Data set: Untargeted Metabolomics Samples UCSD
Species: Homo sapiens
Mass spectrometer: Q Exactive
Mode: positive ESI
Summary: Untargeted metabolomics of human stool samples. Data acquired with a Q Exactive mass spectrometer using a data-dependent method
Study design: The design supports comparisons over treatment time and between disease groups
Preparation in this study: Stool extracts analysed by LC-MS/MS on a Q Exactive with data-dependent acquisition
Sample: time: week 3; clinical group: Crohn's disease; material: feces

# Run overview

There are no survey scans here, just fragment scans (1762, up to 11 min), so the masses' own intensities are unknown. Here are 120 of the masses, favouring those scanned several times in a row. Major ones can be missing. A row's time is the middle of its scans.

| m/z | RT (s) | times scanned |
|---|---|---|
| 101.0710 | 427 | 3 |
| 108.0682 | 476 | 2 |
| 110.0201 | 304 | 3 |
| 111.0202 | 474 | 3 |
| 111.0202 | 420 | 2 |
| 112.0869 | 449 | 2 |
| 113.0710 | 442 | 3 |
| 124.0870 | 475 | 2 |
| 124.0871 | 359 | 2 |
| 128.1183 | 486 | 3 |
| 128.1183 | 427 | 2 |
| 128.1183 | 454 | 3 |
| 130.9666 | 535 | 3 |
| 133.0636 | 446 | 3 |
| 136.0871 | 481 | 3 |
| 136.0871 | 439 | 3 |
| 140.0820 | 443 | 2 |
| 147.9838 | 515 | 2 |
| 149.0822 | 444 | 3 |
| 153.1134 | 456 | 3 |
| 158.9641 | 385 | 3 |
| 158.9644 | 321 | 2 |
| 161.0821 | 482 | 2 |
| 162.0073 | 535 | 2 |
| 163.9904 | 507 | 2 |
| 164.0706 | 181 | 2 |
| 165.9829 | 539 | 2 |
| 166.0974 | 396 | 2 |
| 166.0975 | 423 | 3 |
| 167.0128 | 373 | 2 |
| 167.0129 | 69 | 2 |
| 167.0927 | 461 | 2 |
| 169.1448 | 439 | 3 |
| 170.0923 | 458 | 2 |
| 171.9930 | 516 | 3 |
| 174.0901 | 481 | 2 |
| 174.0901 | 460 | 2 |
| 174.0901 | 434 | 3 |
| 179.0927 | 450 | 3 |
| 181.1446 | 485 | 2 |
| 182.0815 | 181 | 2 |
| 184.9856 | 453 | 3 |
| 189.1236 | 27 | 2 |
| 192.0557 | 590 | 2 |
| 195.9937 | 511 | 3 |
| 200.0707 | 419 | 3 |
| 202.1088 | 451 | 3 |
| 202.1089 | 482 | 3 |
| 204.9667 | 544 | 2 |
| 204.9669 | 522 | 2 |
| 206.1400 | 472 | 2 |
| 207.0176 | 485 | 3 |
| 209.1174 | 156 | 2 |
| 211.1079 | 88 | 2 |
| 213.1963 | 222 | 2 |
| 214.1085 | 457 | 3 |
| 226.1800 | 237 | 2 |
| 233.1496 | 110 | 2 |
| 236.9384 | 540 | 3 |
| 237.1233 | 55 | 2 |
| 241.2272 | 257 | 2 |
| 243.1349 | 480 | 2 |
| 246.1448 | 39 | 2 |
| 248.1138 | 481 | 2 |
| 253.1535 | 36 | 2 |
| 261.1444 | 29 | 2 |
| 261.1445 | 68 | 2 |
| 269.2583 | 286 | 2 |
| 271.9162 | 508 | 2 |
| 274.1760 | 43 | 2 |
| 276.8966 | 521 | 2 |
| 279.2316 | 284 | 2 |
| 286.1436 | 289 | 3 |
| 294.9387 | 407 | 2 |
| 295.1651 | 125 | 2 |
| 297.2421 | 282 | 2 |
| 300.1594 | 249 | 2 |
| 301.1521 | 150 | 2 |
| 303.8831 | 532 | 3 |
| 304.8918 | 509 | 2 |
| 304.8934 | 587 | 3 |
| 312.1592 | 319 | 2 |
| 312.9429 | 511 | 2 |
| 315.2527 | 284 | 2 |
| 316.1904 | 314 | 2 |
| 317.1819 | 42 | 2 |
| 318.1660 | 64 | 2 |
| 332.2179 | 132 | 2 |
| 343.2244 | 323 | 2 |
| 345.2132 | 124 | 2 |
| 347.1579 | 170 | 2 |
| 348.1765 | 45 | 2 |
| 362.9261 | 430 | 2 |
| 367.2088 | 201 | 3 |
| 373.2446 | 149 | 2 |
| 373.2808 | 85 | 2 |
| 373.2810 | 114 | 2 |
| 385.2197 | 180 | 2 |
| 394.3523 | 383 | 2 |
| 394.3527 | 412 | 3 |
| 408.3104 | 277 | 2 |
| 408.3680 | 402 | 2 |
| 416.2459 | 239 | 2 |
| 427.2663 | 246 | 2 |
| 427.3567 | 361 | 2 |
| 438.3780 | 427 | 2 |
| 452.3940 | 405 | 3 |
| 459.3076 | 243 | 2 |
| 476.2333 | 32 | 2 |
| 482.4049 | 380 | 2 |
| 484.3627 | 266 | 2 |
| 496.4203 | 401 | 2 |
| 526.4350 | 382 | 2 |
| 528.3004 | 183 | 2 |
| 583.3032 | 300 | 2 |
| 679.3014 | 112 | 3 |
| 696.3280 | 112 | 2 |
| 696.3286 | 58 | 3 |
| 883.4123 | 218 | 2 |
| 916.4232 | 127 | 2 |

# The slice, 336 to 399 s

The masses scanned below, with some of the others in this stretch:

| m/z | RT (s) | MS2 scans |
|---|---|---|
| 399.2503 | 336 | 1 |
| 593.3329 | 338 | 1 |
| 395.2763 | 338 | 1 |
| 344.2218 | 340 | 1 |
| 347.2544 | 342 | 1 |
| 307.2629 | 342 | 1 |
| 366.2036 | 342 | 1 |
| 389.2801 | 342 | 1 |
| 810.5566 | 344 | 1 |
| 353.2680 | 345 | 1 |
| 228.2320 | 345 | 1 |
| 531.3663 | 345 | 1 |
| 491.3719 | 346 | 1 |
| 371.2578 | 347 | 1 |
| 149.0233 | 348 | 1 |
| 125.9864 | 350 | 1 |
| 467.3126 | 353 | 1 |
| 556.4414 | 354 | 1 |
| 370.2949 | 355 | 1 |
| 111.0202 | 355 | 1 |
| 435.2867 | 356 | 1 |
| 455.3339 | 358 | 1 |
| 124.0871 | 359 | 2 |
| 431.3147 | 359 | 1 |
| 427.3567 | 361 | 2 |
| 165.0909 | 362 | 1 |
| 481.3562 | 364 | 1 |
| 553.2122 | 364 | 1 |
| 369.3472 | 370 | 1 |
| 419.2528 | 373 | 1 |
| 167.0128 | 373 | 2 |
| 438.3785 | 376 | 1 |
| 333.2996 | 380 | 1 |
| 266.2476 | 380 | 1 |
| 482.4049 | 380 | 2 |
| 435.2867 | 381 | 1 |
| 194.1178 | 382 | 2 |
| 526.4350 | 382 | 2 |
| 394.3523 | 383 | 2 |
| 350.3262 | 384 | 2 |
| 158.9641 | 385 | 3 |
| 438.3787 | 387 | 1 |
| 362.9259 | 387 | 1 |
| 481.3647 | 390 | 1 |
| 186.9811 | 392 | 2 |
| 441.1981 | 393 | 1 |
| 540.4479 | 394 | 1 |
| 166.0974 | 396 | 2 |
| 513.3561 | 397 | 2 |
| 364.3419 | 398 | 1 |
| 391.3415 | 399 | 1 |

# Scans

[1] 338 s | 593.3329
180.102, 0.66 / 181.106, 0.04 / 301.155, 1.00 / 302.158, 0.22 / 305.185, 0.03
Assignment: Composition C33H45N4O6+; not identified further.
Peak assignments: 301.155 = C17H21N2O3+; 180.102 = C10H14NO2+

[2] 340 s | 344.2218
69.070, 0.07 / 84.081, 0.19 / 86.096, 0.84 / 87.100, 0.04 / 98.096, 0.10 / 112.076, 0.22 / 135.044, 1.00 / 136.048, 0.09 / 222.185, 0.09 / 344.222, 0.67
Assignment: [M+H]+, C21H29NO3, O=C(CCCCCCC=Cc1ccc2c(c1)OCO2)N1CCCCC1, Piperolein B [level 2].
Peak assignments: 344.222 = C21H30NO3+ precursor; 222.185 = C14H24NO+ (piece *C=CCCCCCCC(=O)N1CCCCC1); 135.044 = C8H7O2+; 112.076 = C6H10NO+ (piece *C(=O)N1CCCCC1); 98.096 = C6H12N+; 86.096 = C5H12N+ (piece *N1CCCCC1); 84.081 = C5H10N+ tetrahydropyridinium (piperidine type); 69.070 = C5H9+

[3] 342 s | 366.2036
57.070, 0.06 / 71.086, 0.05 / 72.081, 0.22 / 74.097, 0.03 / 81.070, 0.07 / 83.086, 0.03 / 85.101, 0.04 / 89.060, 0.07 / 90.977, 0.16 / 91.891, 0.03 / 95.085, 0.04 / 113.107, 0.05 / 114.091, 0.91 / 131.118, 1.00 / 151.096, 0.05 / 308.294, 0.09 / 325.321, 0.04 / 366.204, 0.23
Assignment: Appears at about the same time as scan 2, and together they fit one molecule, C21H29NO3, as [M+H]+ there and [M+Na]+ here. That would make the ion C21H29NNaO3+.

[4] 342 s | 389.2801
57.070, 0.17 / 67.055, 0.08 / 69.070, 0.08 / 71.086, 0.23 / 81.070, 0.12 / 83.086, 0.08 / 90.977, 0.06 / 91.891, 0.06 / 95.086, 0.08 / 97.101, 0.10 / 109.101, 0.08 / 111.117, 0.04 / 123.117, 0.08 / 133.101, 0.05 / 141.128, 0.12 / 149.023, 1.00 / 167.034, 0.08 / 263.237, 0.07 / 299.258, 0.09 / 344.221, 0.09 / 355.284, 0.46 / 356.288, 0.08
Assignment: Low-mass fragments fit 141.128 C9H17O+, 123.117 C9H15+, 109.101 C8H13+, 97.101 C7H13+, 95.086 C7H11+, 83.086 C6H11+, 81.070 C6H9+, 71.086 C5H11+, 69.070 C5H9+, 67.055 C5H7+, 57.070 C4H9+.

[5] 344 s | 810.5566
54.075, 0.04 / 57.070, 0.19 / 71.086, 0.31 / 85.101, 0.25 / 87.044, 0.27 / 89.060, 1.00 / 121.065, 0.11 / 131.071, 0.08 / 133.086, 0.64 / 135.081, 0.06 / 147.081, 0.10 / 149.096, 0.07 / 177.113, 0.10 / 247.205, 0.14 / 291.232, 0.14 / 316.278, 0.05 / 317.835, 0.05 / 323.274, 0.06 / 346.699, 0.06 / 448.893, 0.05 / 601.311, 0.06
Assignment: Ion C41H80NO14+, likely [M+NH4]+ of C41H76O14; structure open. Likely class: Phenol ethers.
Possible structures for C41H76O14 [M+NH4]+ (probability): CCCCCCCCCc1ccc(OCCOCCOCCOCCOCCOCCOCCOCCOCCOCCOCCOCCOCCO)cc1: 0.46; CCCCCCC(C)(C)c1ccc(OCCOCCOCCOCCOCCOCCOCCOCCOCCOCCOCCOCCOCCO)cc1: 0.07; CCC(C)CCC(CC)c1ccc(OCCOCCOCCOCCOCCOCCOCCOCCOCCOCCOCCOCCOCCO)cc1: 0.05; CCCCCC(C)(CC)c1ccc(OCCOCCOCCOCCOCCOCCOCCOCCOCCOCCOCCOCCOCCO)cc1: 0.04; not listed: 0.38
Peak assignments: 323.274 = C24H35+; 291.232 = C19H31O2+; 247.205 = C17H27O+; 177.113 = C8H17O4+; 149.096 = C10H13O+; 147.081 = C10H11O+; 135.081 = C9H11O+; 133.086 = C6H13O3+; 131.071 = C6H11O3+; 121.065 = C8H9O+; 89.060 = C4H9O2+; 87.044 = C4H7O2+; 85.101 = C6H13+; 71.086 = C5H11+; 57.070 = C4H9+

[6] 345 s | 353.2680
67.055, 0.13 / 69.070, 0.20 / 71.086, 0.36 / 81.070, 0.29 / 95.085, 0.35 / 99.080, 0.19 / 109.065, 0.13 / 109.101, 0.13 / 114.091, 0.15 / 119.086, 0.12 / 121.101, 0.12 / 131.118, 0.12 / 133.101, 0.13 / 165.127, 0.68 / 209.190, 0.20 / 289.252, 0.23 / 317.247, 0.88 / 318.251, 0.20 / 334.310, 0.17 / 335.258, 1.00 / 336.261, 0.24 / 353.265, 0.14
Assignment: Ion C21H37O4+, likely [M+H]+ of C21H36O4; structure open.
Peak assignments: 353.265 = C21H37O4+ precursor; 335.258 = C21H35O3+ (H2O lost); 317.247 = C21H33O2+ (2 H2O lost); 289.252 = C20H33O+ (CH2O2 + H2O lost); 209.190 = C14H25O+; 165.127 = C11H17O+; 133.101 = C10H13+; 121.101 = C9H13+; 119.086 = C9H11+; 109.101 = C8H13+; 109.065 = C7H9O+; 99.080 = C6H11O+; 95.085 = C7H11+; 81.070 = C6H9+; 71.086 = C5H11+; 69.070 = C5H9+; 67.055 = C5H7+

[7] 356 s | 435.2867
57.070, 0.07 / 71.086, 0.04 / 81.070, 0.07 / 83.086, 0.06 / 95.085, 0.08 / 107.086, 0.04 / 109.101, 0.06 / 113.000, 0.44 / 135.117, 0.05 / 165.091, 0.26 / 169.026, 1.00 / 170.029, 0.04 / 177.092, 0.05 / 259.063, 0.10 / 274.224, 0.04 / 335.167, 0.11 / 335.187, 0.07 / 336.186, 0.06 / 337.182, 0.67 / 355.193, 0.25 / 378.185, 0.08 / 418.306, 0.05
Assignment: Ion formula probably C24H44KO4+. Another ion of the same compound would help confirm this.
Peak assignments: 177.092 = C11H13O2+; 169.026 = C6H10KO3+; 165.091 = C10H13O2+; 135.117 = C10H15+; 113.000 = C3H6KO2+; 109.101 = C8H13+; 107.086 = C8H11+; 95.085 = C7H11+; 83.086 = C6H11+; 81.070 = C6H9+; 57.070 = C4H9+

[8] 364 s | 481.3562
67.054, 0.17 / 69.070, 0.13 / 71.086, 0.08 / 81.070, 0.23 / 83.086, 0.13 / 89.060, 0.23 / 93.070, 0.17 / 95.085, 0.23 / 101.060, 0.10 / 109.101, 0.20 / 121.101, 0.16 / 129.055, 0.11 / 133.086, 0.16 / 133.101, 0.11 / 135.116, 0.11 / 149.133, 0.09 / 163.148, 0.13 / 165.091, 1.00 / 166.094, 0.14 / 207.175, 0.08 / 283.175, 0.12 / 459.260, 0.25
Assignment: Low-mass fragments fit 163.148 C12H19+, 149.133 C11H17+, 135.116 C10H15+, 133.101 C10H13+, 133.086 C6H13O3+, 129.055 C6H9O3+, 121.101 C9H13+, 109.101 C8H13+, 101.060 C5H9O2+, 95.085 C7H11+, 93.070 C7H9+, 89.060 C4H9O2+, 83.086 C6H11+, 81.070 C6H9+, 71.086 C5H11+, 69.070 C5H9+, 67.054 C5H7+. Possible markers: 133.086 (polyethylene glycol unit), 89.060 (polyethylene glycol unit).

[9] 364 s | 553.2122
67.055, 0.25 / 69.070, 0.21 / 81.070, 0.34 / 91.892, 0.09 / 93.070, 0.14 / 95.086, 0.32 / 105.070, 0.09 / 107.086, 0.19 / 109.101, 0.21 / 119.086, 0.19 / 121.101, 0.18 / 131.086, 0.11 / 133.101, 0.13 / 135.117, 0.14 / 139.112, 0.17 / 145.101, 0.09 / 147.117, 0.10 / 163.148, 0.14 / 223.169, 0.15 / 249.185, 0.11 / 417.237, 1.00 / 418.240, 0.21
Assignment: Low-mass fragments fit 163.148 C12H19+, 147.117 C11H15+, 145.101 C11H13+, 139.112 C9H15O+, 135.117 C10H15+, 133.101 C10H13+, 131.086 C10H11+, 121.101 C9H13+, 119.086 C9H11+, 109.101 C8H13+, 107.086 C8H11+, 105.070 C8H9+, 95.086 C7H11+, 93.070 C7H9+, 81.070 C6H9+, 69.070 C5H9+, 67.055 C5H7+.

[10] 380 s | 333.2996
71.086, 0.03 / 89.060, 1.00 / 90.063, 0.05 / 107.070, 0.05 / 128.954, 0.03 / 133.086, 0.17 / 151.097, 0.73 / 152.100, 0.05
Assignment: Likely 2-[2-(2-tridecoxyethoxy)ethoxy]ethanol, CCCCCCCCCCCCCOCCOCCOCCO or a close isomer (C19H40O4, [M+H]+).
Peak assignments: 151.097 = C6H15O4+; 107.070 = C4H11O3+

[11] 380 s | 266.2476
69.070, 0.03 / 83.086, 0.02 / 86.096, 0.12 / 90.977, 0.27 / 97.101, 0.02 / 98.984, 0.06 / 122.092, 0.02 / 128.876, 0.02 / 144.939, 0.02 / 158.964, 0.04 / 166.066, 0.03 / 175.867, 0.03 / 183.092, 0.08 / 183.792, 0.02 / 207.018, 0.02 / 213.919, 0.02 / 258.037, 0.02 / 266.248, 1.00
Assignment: Low-mass fragments fit 97.101 C7H13+, 86.096 C5H12N+, 83.086 C6H11+, 69.070 C5H9+. Possible markers: 86.096 (leucine or isoleucine immonium).

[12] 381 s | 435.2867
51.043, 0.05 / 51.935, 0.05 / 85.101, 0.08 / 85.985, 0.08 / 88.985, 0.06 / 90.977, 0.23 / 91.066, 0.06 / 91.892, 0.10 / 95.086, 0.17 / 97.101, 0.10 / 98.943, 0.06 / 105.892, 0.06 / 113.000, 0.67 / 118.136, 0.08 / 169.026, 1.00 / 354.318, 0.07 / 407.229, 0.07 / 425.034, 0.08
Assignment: Ion C22H44O6P+, likely [M+H]+ of C22H43O6P; structure open. This scan alone may not settle the call.
Possible structures for C22H43O6P [M+H]+ (probability): CCCCCCCCC=CCCCCCCC=COCC(O)COP(=O)(O)OC (in silico): 0.12; not listed: 0.88
Peak assignments: 169.026 = C4H10O5P+; 113.000 = CH6O4P+; 97.101 = C7H13+; 95.086 = C7H11+; 85.101 = C6H13+

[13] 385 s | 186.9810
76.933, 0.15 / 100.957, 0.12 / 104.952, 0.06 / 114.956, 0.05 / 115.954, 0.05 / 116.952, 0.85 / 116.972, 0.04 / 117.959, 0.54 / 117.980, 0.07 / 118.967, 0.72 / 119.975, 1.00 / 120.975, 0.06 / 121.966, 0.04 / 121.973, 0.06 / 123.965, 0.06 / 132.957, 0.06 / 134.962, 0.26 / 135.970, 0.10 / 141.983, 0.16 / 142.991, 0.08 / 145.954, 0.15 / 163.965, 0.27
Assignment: Likely inorganic or metal-containing ion.

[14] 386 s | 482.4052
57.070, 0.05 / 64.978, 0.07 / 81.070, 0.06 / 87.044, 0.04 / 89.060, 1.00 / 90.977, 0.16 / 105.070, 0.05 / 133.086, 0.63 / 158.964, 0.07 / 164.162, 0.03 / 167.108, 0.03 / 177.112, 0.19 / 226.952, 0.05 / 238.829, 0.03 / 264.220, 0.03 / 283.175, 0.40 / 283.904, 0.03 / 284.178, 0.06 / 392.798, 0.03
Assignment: Ion C25H56NO7+, likely [M+NH4]+ of C25H52O7; structure open. Likely class: Organooxygen compounds.
Possible structures for C25H52O7 [M+NH4]+ (probability): CCCCCCCCCCCCCOCCOCCOCCOCCOCCOCCO: 0.28; CCCCCCCCCCCC(C)OCCOCCOCCOCCOCCOCCO (in silico): 0.06; not listed: 0.66
Peak assignments: 283.175 = C12H27O7+; 105.070 = C8H9+; 81.070 = C6H9+; 57.070 = C4H9+

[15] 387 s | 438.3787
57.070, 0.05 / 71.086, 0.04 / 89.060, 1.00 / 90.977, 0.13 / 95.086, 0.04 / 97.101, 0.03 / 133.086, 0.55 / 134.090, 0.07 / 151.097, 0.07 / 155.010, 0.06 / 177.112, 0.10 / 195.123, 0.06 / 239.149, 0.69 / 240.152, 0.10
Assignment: Ion C23H52NO6+, likely [M+NH4]+ of C23H48O6; structure open. Likely class: Organooxygen compounds.
Possible structures for C23H48O6 [M+NH4]+ (probability): 2-[2-[2-[2-(2-tridecoxyethoxy)ethoxy]ethoxy]ethoxy]ethanol, CCCCCCCCCCCCCOCCOCCOCCOCCOCCO: 0.13; CCCCCCCCCCCC(C)OCCOCCOCCOCCOCCO (in silico): 0.08; CCCCCCCC(CCCCC)OCCOCCOCCOCCOCCO: 0.03; not listed: 0.76
Peak assignments: 239.149 = C10H23O6+; 195.123 = C8H19O5+; 151.097 = C6H15O4+; 95.086 = C7H11+; 57.070 = C4H9+

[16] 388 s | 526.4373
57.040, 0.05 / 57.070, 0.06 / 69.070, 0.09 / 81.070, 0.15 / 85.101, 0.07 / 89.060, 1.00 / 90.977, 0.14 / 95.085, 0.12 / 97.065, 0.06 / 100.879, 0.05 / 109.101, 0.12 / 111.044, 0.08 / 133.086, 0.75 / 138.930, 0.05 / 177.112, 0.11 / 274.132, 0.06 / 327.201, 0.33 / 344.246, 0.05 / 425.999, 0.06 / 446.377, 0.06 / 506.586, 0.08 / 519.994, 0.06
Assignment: Low-mass fragments fit 133.086 C6H13O3+, 111.044 C6H7O2+, 109.101 C8H13+, 97.065 C6H9O+, 95.085 C7H11+, 89.060 C4H9O2+, 85.101 C6H13+, 81.070 C6H9+, 69.070 C5H9+, 57.070 C4H9+. Possible markers: 133.086 (polyethylene glycol unit), 89.060 (polyethylene glycol unit).

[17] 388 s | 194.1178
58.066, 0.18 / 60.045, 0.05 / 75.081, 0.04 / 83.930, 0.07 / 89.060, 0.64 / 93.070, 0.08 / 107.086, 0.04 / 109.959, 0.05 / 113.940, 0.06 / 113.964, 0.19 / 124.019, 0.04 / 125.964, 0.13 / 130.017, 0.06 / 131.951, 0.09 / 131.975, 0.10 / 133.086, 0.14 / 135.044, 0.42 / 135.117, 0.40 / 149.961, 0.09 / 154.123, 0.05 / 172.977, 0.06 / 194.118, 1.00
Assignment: Ion formula probably C11H16NO2+.
Peak assignments: 194.118 = C11H16NO2+ precursor; 135.117 = C10H15+ (CHNO2 lost); 135.044 = C8H7O2+ (C3H9N lost); 107.086 = C8H11+ (C3H5NO2 lost); 93.070 = C7H9+; 75.081 = C4H11O+; 60.045 = C2H6NO+; 58.066 = C3H8N+

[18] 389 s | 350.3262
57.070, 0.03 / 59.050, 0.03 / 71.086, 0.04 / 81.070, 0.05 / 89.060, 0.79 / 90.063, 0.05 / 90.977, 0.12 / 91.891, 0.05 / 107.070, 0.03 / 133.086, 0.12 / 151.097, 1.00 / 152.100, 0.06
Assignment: Elutes with scan 10, and together they fit one molecule, C19H40O4, as [M+H]+ there and [M+NH4]+ here. Tentatively 2-[2-(2-tridecoxyethoxy)ethoxy]ethanol, CCCCCCCCCCCCCOCCOCCOCCO or a related isomer (C19H40O4, [M+NH4]+). Likely class: Organooxygen compounds.
Peak assignments: 151.097 = C6H15O4+; 81.070 = C6H9+

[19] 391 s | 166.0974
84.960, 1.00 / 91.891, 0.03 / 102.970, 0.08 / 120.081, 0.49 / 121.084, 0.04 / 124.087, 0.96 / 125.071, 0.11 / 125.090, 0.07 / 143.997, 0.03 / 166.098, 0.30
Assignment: Ion C8H12N3O+, likely [M+H]+ of C8H11N3O; structure open.

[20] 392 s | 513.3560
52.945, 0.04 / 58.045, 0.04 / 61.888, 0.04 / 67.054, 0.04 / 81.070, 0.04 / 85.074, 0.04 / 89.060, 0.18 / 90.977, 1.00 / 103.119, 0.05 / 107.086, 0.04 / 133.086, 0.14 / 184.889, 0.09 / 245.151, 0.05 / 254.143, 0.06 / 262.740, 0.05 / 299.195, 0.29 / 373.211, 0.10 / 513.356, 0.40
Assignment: Low-mass fragments fit 133.086 C6H13O3+, 89.060 C4H9O2+. Possible markers: 89.060 (polyethylene glycol unit).

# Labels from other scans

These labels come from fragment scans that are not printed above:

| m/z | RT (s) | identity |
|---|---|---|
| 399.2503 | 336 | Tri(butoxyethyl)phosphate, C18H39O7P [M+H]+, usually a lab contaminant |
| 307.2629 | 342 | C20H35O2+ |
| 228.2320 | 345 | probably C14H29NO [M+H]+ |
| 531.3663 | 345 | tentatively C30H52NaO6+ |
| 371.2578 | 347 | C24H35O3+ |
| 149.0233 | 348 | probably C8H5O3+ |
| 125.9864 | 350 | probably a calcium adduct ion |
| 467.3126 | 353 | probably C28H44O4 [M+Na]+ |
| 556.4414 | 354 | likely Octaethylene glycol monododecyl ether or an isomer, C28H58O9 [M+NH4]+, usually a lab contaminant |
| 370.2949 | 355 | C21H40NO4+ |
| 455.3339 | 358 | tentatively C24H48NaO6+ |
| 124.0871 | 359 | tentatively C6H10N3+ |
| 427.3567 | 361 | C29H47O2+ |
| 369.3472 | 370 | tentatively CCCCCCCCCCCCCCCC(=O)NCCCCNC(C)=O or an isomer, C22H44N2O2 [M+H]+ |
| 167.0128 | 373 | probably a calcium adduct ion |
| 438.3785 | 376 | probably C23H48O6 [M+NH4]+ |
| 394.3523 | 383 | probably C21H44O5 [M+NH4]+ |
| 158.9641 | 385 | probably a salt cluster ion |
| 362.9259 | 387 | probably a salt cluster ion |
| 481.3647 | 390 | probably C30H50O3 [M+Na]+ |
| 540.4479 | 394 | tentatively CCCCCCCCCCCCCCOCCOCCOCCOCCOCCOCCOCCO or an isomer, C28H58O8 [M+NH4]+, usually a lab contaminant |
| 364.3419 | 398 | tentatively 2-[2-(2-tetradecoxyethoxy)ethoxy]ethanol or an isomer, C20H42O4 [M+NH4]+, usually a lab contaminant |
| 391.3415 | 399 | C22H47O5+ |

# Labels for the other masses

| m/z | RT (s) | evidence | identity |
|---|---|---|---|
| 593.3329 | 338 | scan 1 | C33H45N4O6+ |
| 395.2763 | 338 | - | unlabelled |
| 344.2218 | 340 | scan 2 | putatively Piperolein B, C21H29NO3 [M+H]+ |
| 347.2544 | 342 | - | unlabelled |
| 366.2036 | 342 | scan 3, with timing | probably [M+Na]+ of the molecule that gives 344.2218 (putatively Piperolein B) |
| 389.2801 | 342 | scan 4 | unlabelled |
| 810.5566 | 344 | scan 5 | probably C41H76O14 [M+NH4]+ |
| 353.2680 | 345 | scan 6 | probably C21H36O4 [M+H]+ |
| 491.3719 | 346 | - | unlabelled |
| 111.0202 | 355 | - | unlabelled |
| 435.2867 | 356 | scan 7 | tentatively C24H44KO4+ |
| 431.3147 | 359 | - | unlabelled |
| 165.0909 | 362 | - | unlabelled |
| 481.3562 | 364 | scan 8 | unlabelled |
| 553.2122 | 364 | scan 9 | unlabelled |
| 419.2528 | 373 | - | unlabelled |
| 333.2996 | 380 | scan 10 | likely 2-[2-(2-tridecoxyethoxy)ethoxy]ethanol or an isomer, C19H40O4 [M+H]+, usually a lab contaminant |
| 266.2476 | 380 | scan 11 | unlabelled |
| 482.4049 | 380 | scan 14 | probably C25H52O7 [M+NH4]+ |
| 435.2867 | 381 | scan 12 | probably C22H43O6P [M+H]+ |
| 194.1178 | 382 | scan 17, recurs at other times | tentatively C11H16NO2+ (perhaps background, or a peak's tail) |
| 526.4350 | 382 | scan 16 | unlabelled |
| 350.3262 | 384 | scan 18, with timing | probably [M+NH4]+ of the molecule that gives 333.2996 (likely 2-[2-(2-tridecoxyethoxy)ethoxy]ethanol or an isomer), usually a lab contaminant |
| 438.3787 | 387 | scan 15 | probably C23H48O6 [M+NH4]+ |
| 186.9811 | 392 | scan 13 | probably an inorganic or metal-containing ion |
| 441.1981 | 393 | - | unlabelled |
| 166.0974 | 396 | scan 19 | probably C8H11N3O [M+H]+ |
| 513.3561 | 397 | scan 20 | unlabelled |

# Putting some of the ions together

- At 340 s, 2 masses probably come from one molecule, putatively Piperolein B (C21H29NO3): 344.2218 [M+H]+ and 366.2036 [M+Na]+.
- At 380 s, 2 masses probably come from one molecule, likely 2-[2-(2-tridecoxyethoxy)ethoxy]ethanol or an isomer (C19H40O4), usually a lab contaminant: 333.2996 [M+H]+ and 350.3262 [M+NH4]+.